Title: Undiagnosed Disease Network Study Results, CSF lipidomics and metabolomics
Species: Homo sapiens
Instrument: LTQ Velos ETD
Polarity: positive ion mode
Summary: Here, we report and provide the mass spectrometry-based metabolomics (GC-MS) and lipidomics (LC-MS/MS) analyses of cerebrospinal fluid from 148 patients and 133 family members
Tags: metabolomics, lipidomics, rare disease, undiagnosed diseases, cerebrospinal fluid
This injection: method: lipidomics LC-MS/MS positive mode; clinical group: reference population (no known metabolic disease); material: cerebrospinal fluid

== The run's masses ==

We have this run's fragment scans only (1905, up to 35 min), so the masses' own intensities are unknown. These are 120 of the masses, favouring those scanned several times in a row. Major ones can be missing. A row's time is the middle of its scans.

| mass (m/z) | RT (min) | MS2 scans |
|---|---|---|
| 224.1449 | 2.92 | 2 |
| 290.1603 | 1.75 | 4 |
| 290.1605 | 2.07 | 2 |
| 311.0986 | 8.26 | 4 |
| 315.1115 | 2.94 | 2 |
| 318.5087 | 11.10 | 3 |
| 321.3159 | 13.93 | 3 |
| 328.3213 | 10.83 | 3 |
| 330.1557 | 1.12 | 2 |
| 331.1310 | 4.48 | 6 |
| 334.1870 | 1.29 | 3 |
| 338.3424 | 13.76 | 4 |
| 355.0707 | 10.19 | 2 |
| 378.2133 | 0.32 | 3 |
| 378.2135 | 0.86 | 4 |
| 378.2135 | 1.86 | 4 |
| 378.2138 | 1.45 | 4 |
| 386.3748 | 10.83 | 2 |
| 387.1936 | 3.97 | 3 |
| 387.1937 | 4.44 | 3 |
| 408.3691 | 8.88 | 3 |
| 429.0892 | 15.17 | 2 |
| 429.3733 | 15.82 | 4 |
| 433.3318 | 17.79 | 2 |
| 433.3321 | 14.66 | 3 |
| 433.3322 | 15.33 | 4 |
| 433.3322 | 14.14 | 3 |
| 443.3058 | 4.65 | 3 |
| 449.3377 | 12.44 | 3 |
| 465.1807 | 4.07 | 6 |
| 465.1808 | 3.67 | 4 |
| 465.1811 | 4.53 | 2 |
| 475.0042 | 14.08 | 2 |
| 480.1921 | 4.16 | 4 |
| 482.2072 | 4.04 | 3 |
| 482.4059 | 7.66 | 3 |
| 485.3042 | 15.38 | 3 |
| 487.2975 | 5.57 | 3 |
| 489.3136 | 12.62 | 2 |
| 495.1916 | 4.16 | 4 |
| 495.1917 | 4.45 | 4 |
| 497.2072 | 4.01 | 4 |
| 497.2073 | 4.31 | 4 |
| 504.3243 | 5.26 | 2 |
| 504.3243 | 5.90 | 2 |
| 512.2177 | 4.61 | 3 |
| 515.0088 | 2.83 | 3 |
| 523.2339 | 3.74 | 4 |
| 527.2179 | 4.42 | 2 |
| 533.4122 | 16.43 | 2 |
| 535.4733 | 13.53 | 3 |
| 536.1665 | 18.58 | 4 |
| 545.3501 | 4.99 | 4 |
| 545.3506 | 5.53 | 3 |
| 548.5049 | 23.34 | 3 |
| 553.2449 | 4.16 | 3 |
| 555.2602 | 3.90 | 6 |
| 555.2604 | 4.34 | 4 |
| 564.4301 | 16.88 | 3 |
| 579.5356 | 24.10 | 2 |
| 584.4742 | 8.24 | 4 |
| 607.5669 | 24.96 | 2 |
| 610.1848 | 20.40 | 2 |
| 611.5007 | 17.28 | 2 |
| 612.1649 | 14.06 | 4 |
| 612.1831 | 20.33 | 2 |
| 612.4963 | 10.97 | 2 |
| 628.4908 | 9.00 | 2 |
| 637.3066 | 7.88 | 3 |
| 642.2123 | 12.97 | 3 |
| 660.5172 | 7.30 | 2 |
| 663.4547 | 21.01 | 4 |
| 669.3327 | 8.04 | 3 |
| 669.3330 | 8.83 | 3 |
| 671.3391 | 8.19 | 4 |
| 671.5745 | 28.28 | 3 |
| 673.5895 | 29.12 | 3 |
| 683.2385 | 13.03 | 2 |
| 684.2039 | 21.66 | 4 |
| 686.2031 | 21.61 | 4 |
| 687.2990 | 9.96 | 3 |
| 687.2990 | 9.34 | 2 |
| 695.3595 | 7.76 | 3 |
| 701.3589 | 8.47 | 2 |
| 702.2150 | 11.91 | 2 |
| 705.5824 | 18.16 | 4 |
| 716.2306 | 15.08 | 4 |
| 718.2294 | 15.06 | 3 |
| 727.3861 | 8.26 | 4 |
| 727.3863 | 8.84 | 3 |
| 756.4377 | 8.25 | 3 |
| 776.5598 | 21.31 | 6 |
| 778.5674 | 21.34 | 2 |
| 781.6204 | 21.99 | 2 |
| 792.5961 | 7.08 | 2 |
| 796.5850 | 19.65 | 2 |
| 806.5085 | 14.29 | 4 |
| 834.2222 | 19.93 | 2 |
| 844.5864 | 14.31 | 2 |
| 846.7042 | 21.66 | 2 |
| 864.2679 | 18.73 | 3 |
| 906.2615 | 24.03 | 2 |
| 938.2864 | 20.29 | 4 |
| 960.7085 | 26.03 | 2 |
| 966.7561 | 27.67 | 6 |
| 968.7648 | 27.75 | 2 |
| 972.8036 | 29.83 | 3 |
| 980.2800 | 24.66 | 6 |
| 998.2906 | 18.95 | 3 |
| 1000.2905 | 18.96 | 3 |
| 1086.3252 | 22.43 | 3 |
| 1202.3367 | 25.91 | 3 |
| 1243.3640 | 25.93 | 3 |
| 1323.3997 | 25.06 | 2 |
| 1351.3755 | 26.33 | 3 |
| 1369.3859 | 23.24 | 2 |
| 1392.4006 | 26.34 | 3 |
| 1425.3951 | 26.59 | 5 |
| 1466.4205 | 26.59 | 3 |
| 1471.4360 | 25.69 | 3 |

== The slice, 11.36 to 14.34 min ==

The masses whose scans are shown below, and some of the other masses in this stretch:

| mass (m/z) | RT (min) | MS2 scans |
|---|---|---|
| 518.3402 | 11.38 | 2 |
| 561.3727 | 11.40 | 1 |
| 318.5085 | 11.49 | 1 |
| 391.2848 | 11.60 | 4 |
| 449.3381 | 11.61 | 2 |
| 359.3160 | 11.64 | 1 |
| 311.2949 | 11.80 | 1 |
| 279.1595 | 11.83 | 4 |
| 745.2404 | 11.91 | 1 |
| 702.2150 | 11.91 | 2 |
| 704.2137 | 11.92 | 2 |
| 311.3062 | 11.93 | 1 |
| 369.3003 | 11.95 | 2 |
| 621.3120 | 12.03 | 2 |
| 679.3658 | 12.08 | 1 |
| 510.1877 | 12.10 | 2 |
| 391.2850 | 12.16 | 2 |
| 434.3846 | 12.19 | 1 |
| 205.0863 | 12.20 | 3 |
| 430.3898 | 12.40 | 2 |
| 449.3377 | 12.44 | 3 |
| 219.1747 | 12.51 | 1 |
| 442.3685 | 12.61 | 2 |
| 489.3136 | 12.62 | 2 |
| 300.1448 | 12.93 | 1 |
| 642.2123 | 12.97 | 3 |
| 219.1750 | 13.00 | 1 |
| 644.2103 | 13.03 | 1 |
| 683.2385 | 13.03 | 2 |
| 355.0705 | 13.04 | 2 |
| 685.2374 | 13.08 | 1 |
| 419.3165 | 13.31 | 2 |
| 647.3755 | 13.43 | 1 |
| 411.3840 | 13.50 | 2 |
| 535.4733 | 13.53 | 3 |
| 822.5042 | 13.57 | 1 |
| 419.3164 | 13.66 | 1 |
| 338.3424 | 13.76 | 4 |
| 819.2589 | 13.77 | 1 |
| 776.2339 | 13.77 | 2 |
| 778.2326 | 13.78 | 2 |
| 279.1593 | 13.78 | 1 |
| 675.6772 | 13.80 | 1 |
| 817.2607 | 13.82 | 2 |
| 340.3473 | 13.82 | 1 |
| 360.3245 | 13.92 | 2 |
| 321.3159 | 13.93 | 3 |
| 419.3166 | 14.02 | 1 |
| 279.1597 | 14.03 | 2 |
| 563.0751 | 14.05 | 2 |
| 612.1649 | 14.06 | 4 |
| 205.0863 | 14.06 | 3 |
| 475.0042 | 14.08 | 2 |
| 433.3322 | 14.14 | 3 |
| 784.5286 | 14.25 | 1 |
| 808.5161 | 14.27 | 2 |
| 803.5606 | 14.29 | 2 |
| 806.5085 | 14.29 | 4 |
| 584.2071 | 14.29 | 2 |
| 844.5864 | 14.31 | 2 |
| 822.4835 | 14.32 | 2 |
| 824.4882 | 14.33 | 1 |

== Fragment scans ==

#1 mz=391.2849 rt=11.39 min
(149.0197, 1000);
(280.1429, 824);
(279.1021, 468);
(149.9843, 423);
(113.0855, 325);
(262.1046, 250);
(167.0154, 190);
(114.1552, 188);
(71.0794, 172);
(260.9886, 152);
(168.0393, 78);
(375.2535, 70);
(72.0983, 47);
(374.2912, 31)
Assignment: Best ion formula, uncertain: C24H39O4+. A better scan would help confirm this. Some main peaks are unassigned, so the spectrum may be mixed.

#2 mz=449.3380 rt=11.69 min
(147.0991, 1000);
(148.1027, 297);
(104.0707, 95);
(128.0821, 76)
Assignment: Best ion formula, uncertain: C26H45N2O4+. A better scan would help confirm this. Some main peaks are unassigned, so the spectrum may be mixed.

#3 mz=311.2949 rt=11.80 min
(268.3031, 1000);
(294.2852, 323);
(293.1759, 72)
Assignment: Best ion formula, uncertain: C20H39O2+.

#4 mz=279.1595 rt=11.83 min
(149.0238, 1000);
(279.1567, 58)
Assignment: Likely formula C16H22O4 ([M+H]+, ion C16H23O4+). Estimated probability 0.79. Class: Benzene and substituted derivatives.
Peak assignments: 149.0238: C8H5O3+; 279.1567: precursor
Possible structures for C16H22O4 [M+H]+ (probability): Dibutyl phthalate, CCCCOC(=O)c1ccccc1C(=O)OCCCC: 30%; Diisobutyl phthalate, CC(C)COC(=O)c1ccccc1C(=O)OCC(C)C: 5%; Octyl hydrogen phthalate, CCCCCCCCOC(=O)c1ccccc1C(=O)O: 5%; none of these: 60%

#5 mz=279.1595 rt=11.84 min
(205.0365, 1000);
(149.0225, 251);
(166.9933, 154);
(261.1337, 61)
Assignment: Best ion formula, uncertain: C16H23O4+. Some main peaks are unassigned, so the spectrum may be mixed.

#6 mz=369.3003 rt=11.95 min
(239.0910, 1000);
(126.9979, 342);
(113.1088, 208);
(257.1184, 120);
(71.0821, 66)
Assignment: Composition C22H41O4+; not identified further. A better scan would help confirm this. Some main peaks are unassigned, so the spectrum may be mixed.

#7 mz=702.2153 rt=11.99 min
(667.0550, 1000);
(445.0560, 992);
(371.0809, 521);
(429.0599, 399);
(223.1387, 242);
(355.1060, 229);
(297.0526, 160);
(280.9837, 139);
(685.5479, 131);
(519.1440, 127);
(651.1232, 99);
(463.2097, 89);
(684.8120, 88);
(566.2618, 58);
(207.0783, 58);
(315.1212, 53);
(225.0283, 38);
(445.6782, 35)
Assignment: Likely siloxane background ion. A better scan would help confirm this. Estimated probability 0.93.

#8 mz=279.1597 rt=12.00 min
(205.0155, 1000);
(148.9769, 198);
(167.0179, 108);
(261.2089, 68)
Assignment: Best ion formula, uncertain: C16H23O4+. A better scan would help confirm this. Some main peaks are unassigned, so the spectrum may be mixed.

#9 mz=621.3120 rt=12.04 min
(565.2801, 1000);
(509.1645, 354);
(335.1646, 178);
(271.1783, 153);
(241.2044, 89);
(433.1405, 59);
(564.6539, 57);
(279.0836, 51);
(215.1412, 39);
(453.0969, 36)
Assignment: Likely formula C33H50O7P2 ([M+H]+, ion C33H51O7P2+). Estimated probability 0.89. Class: Benzene and substituted derivatives. A better scan would help confirm this.
Peak assignments: 565.2801: C30H47O6P2+
Possible structures for C33H50O7P2 [M+H]+ (probability): CC(C)(C)c1ccc(OP2OCC3(CO2)COP(=O)(Oc2ccc(C(C)(C)C)cc2C(C)(C)C)OC3)c(C(C)(C)C)c1: 29%; CC(C)(C)c1ccc(OP2(=O)OCC3(CO2)COP(=O)(c2ccc(C(C)(C)C)cc2C(C)(C)C)OC3)c(C(C)(C)C)c1 (in silico): 3%; none of these: 68%

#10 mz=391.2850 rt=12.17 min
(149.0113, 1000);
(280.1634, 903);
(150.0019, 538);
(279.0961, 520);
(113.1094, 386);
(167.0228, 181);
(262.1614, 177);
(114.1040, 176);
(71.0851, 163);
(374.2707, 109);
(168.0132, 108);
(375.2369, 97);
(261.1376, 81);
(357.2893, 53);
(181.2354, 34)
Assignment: Best ion formula, uncertain: C24H39O4+. A better scan would help confirm this. Some main peaks are unassigned, so the spectrum may be mixed.

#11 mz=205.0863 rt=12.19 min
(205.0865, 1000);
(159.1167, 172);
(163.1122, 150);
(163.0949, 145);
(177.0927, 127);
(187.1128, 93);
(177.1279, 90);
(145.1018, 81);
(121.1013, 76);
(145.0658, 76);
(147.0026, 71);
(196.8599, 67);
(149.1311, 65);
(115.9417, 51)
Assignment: Best ion formula, uncertain: C12H13O3+. A better scan would help confirm this.

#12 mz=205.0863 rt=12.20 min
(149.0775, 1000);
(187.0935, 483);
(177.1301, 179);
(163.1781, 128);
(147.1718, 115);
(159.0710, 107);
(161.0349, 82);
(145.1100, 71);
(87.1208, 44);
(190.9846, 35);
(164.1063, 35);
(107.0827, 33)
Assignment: Best ion formula, uncertain: C12H13O3+. A better scan would help confirm this. Some main peaks are unassigned, so the spectrum may be mixed.

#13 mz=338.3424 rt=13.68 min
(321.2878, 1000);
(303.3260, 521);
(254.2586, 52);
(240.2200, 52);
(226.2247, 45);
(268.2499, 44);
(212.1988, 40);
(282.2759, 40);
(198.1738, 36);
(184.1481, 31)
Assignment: Best ion formula, uncertain: C22H44NO+. A better scan would help confirm this. Some main peaks are unassigned, so the spectrum may be mixed.

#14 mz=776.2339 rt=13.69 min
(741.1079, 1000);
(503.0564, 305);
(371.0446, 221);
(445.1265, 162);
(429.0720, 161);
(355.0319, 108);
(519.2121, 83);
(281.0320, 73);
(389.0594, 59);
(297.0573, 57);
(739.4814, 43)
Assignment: Likely siloxane background ion. A better scan would help confirm this. Estimated probability 0.93.

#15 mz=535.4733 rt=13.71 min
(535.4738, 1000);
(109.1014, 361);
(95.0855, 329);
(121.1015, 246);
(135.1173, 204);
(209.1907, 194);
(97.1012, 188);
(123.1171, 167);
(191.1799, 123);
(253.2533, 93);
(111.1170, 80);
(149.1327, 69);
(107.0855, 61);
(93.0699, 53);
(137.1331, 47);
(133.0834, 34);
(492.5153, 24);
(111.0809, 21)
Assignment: Best ion formula, uncertain: C34H63O4+.
Peak assignments: 93.0699: C7H9+; 95.0855: C7H11+; 97.1012: C7H13+; 107.0855: C8H11+; 109.1014: C8H13+; 111.0809: C7H11O+; 111.1170: C8H15+; 121.1015: C9H13+; 123.1171: C9H15+; 135.1173: C10H15+; 137.1331: C10H17+; 149.1327: C11H17+; 191.1799: C14H23+; 209.1907: C14H25O+; 253.2533: C17H33O+; 535.4738: precursor

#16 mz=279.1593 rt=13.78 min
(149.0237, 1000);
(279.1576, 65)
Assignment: Likely formula C16H22O4 ([M+H]+, ion C16H23O4+). Estimated probability 0.78. Class: Benzene and substituted derivatives.
Peak assignments: 149.0237: C8H5O3+; 279.1576: precursor

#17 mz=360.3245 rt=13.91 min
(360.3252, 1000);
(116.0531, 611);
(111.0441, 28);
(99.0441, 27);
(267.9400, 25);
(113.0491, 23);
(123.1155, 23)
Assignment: Composition C22H43NNaO+; not identified further. This ion alone may not settle the call.

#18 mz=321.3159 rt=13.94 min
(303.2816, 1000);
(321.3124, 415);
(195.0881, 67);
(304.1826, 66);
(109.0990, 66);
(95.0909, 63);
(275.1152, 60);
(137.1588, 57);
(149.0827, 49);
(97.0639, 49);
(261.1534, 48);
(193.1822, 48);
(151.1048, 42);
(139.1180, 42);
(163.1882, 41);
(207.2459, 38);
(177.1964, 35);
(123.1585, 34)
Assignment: Composition C22H41O+; not identified further. A better scan would help confirm this. Some main peaks are unassigned, so the spectrum may be mixed.

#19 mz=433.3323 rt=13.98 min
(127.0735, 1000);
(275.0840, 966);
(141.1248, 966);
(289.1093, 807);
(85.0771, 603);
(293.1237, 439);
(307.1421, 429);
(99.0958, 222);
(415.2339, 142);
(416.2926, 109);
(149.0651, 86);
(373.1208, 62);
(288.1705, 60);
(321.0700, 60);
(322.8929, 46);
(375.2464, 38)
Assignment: Best ion formula, uncertain: C27H45O4+. A better scan would help confirm this. Some main peaks are unassigned, so the spectrum may be mixed.

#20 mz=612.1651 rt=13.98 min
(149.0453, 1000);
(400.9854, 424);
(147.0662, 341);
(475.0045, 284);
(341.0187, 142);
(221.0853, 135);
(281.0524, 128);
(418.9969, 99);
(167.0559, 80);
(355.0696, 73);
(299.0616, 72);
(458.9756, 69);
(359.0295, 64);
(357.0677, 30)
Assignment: Likely siloxane background ion. Estimated probability 0.95.

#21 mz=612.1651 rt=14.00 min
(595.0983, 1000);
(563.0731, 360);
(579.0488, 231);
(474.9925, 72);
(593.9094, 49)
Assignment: Likely siloxane background ion. A better scan would help confirm this. Estimated probability 0.93.

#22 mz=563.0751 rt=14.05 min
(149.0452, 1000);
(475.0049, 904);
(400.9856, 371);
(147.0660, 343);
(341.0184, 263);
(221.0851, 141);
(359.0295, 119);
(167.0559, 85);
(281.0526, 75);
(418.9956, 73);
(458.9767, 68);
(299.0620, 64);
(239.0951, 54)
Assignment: Likely siloxane background ion. Estimated probability 0.95.

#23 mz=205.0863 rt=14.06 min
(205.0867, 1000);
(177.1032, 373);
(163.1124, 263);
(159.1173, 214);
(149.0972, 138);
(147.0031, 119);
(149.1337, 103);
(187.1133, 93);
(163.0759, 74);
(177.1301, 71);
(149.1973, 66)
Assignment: Composition C12H13O3+; not identified further. A better scan would help confirm this.

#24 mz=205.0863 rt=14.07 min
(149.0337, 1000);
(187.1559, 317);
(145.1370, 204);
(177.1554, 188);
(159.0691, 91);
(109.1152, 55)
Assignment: Composition C12H13O3+; not identified further. A better scan would help confirm this. Some main peaks are unassigned, so the spectrum may be mixed.

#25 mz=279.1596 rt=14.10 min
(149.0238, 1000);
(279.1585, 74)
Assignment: Likely formula C16H22O4 ([M+H]+, ion C16H23O4+). Estimated probability 0.82.
Peak assignments: 149.0238: C8H5O3+; 279.1585: precursor
Possible structures for C16H22O4 [M+H]+ (probability): Dibutyl phthalate, CCCCOC(=O)c1ccccc1C(=O)OCCCC: 30%; Diisobutyl phthalate, CC(C)COC(=O)c1ccccc1C(=O)OCC(C)C: 5%; Octyl hydrogen phthalate, CCCCCCCCOC(=O)c1ccccc1C(=O)O: 4%; none of these: 61%

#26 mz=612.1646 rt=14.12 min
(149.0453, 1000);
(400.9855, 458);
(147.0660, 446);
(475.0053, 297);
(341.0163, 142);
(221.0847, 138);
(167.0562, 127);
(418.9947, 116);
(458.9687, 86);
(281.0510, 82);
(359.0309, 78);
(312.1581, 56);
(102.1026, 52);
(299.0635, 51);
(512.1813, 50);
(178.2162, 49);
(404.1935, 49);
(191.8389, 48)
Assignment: Likely siloxane background ion. Estimated probability 0.95.

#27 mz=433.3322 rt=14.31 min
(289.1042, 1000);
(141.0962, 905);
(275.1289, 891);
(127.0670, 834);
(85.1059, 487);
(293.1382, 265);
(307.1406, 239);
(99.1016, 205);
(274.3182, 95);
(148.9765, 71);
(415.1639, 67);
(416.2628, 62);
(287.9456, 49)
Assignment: Best ion formula, uncertain: C27H45O4+. A better scan would help confirm this. Some main peaks are unassigned, so the spectrum may be mixed.

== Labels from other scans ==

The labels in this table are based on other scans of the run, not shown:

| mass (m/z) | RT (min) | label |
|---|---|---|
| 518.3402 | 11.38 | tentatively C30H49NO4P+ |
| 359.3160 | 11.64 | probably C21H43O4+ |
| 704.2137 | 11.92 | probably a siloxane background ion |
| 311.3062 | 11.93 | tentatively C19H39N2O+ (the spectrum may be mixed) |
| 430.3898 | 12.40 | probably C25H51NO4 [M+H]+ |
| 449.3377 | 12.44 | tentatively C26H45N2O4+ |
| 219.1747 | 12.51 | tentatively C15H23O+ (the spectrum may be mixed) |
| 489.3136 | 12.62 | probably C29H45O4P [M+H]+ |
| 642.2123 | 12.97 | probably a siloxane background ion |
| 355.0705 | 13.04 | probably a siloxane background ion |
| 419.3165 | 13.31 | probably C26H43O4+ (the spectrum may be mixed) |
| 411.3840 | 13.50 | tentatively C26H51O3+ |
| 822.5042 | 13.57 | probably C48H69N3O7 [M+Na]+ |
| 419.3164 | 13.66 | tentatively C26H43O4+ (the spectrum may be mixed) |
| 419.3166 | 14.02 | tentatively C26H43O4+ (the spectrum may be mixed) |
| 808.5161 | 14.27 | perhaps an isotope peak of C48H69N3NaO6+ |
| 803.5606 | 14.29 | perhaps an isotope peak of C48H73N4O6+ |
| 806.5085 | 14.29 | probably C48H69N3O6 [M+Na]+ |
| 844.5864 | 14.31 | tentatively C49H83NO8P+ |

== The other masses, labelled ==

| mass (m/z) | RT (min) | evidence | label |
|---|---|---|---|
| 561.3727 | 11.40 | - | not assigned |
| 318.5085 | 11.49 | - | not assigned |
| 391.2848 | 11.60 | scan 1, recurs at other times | tentatively C24H39O4+ (the spectrum may be mixed) (perhaps background, or a peak's tail) |
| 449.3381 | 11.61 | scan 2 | tentatively C26H45N2O4+ (the spectrum may be mixed) |
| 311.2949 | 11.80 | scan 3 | tentatively C20H39O2+ |
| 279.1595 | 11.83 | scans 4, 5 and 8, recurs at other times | probably C16H22O4 [M+H]+ (perhaps background, or a peak's tail) |
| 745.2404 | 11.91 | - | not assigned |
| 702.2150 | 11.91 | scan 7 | probably a siloxane background ion |
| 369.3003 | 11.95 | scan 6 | probably C22H41O4+ (the spectrum may be mixed) |
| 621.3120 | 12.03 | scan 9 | probably C33H50O7P2 [M+H]+ |
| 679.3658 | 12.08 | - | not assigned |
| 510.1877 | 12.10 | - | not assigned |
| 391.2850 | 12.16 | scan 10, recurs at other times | tentatively C24H39O4+ (the spectrum may be mixed) (perhaps background, or a peak's tail) |
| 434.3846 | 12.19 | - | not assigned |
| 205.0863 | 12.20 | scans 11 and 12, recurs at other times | tentatively C12H13O3+ (perhaps background, or a peak's tail) |
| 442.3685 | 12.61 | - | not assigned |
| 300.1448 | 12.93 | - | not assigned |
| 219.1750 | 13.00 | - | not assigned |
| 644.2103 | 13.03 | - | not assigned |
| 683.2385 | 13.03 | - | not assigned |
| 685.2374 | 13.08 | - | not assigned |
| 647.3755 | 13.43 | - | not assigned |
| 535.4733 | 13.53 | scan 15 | tentatively C34H63O4+ |
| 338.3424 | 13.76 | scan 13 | tentatively C22H44NO+ (the spectrum may be mixed) |
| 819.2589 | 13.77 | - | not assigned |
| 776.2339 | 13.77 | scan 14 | probably a siloxane background ion |
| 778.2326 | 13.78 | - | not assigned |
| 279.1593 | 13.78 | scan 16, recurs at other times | probably C16H22O4 [M+H]+ (perhaps background, or a peak's tail) |
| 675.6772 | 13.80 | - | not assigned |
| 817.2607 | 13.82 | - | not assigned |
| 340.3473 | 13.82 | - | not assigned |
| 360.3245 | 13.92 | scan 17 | probably C22H43NNaO+ |
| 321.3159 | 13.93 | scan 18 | probably C22H41O+ (the spectrum may be mixed) |
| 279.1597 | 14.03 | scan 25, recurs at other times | probably C16H22O4 [M+H]+ (perhaps background, or a peak's tail) |
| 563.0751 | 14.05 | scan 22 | probably a siloxane background ion |
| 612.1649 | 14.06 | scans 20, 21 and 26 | probably a siloxane background ion |
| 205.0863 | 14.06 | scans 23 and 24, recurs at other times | probably C12H13O3+ (perhaps background, or a peak's tail) |
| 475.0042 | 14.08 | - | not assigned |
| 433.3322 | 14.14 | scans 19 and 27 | tentatively C27H45O4+ (the spectrum may be mixed) |
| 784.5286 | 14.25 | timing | probably [M+H]+ of the molecule that gives 806.5085 (C48H69N3O6) |
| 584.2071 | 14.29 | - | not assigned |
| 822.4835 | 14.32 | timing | probably [M+K]+ of the molecule that gives 806.5085 (C48H69N3O6) |
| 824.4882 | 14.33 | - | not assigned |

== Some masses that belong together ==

- At 14.29 min, 3 masses probably come from one molecule, C48H69N3O6: 806.5085 [M+Na]+, 784.5286 [M+H]+ and 822.4835 [M+K]+.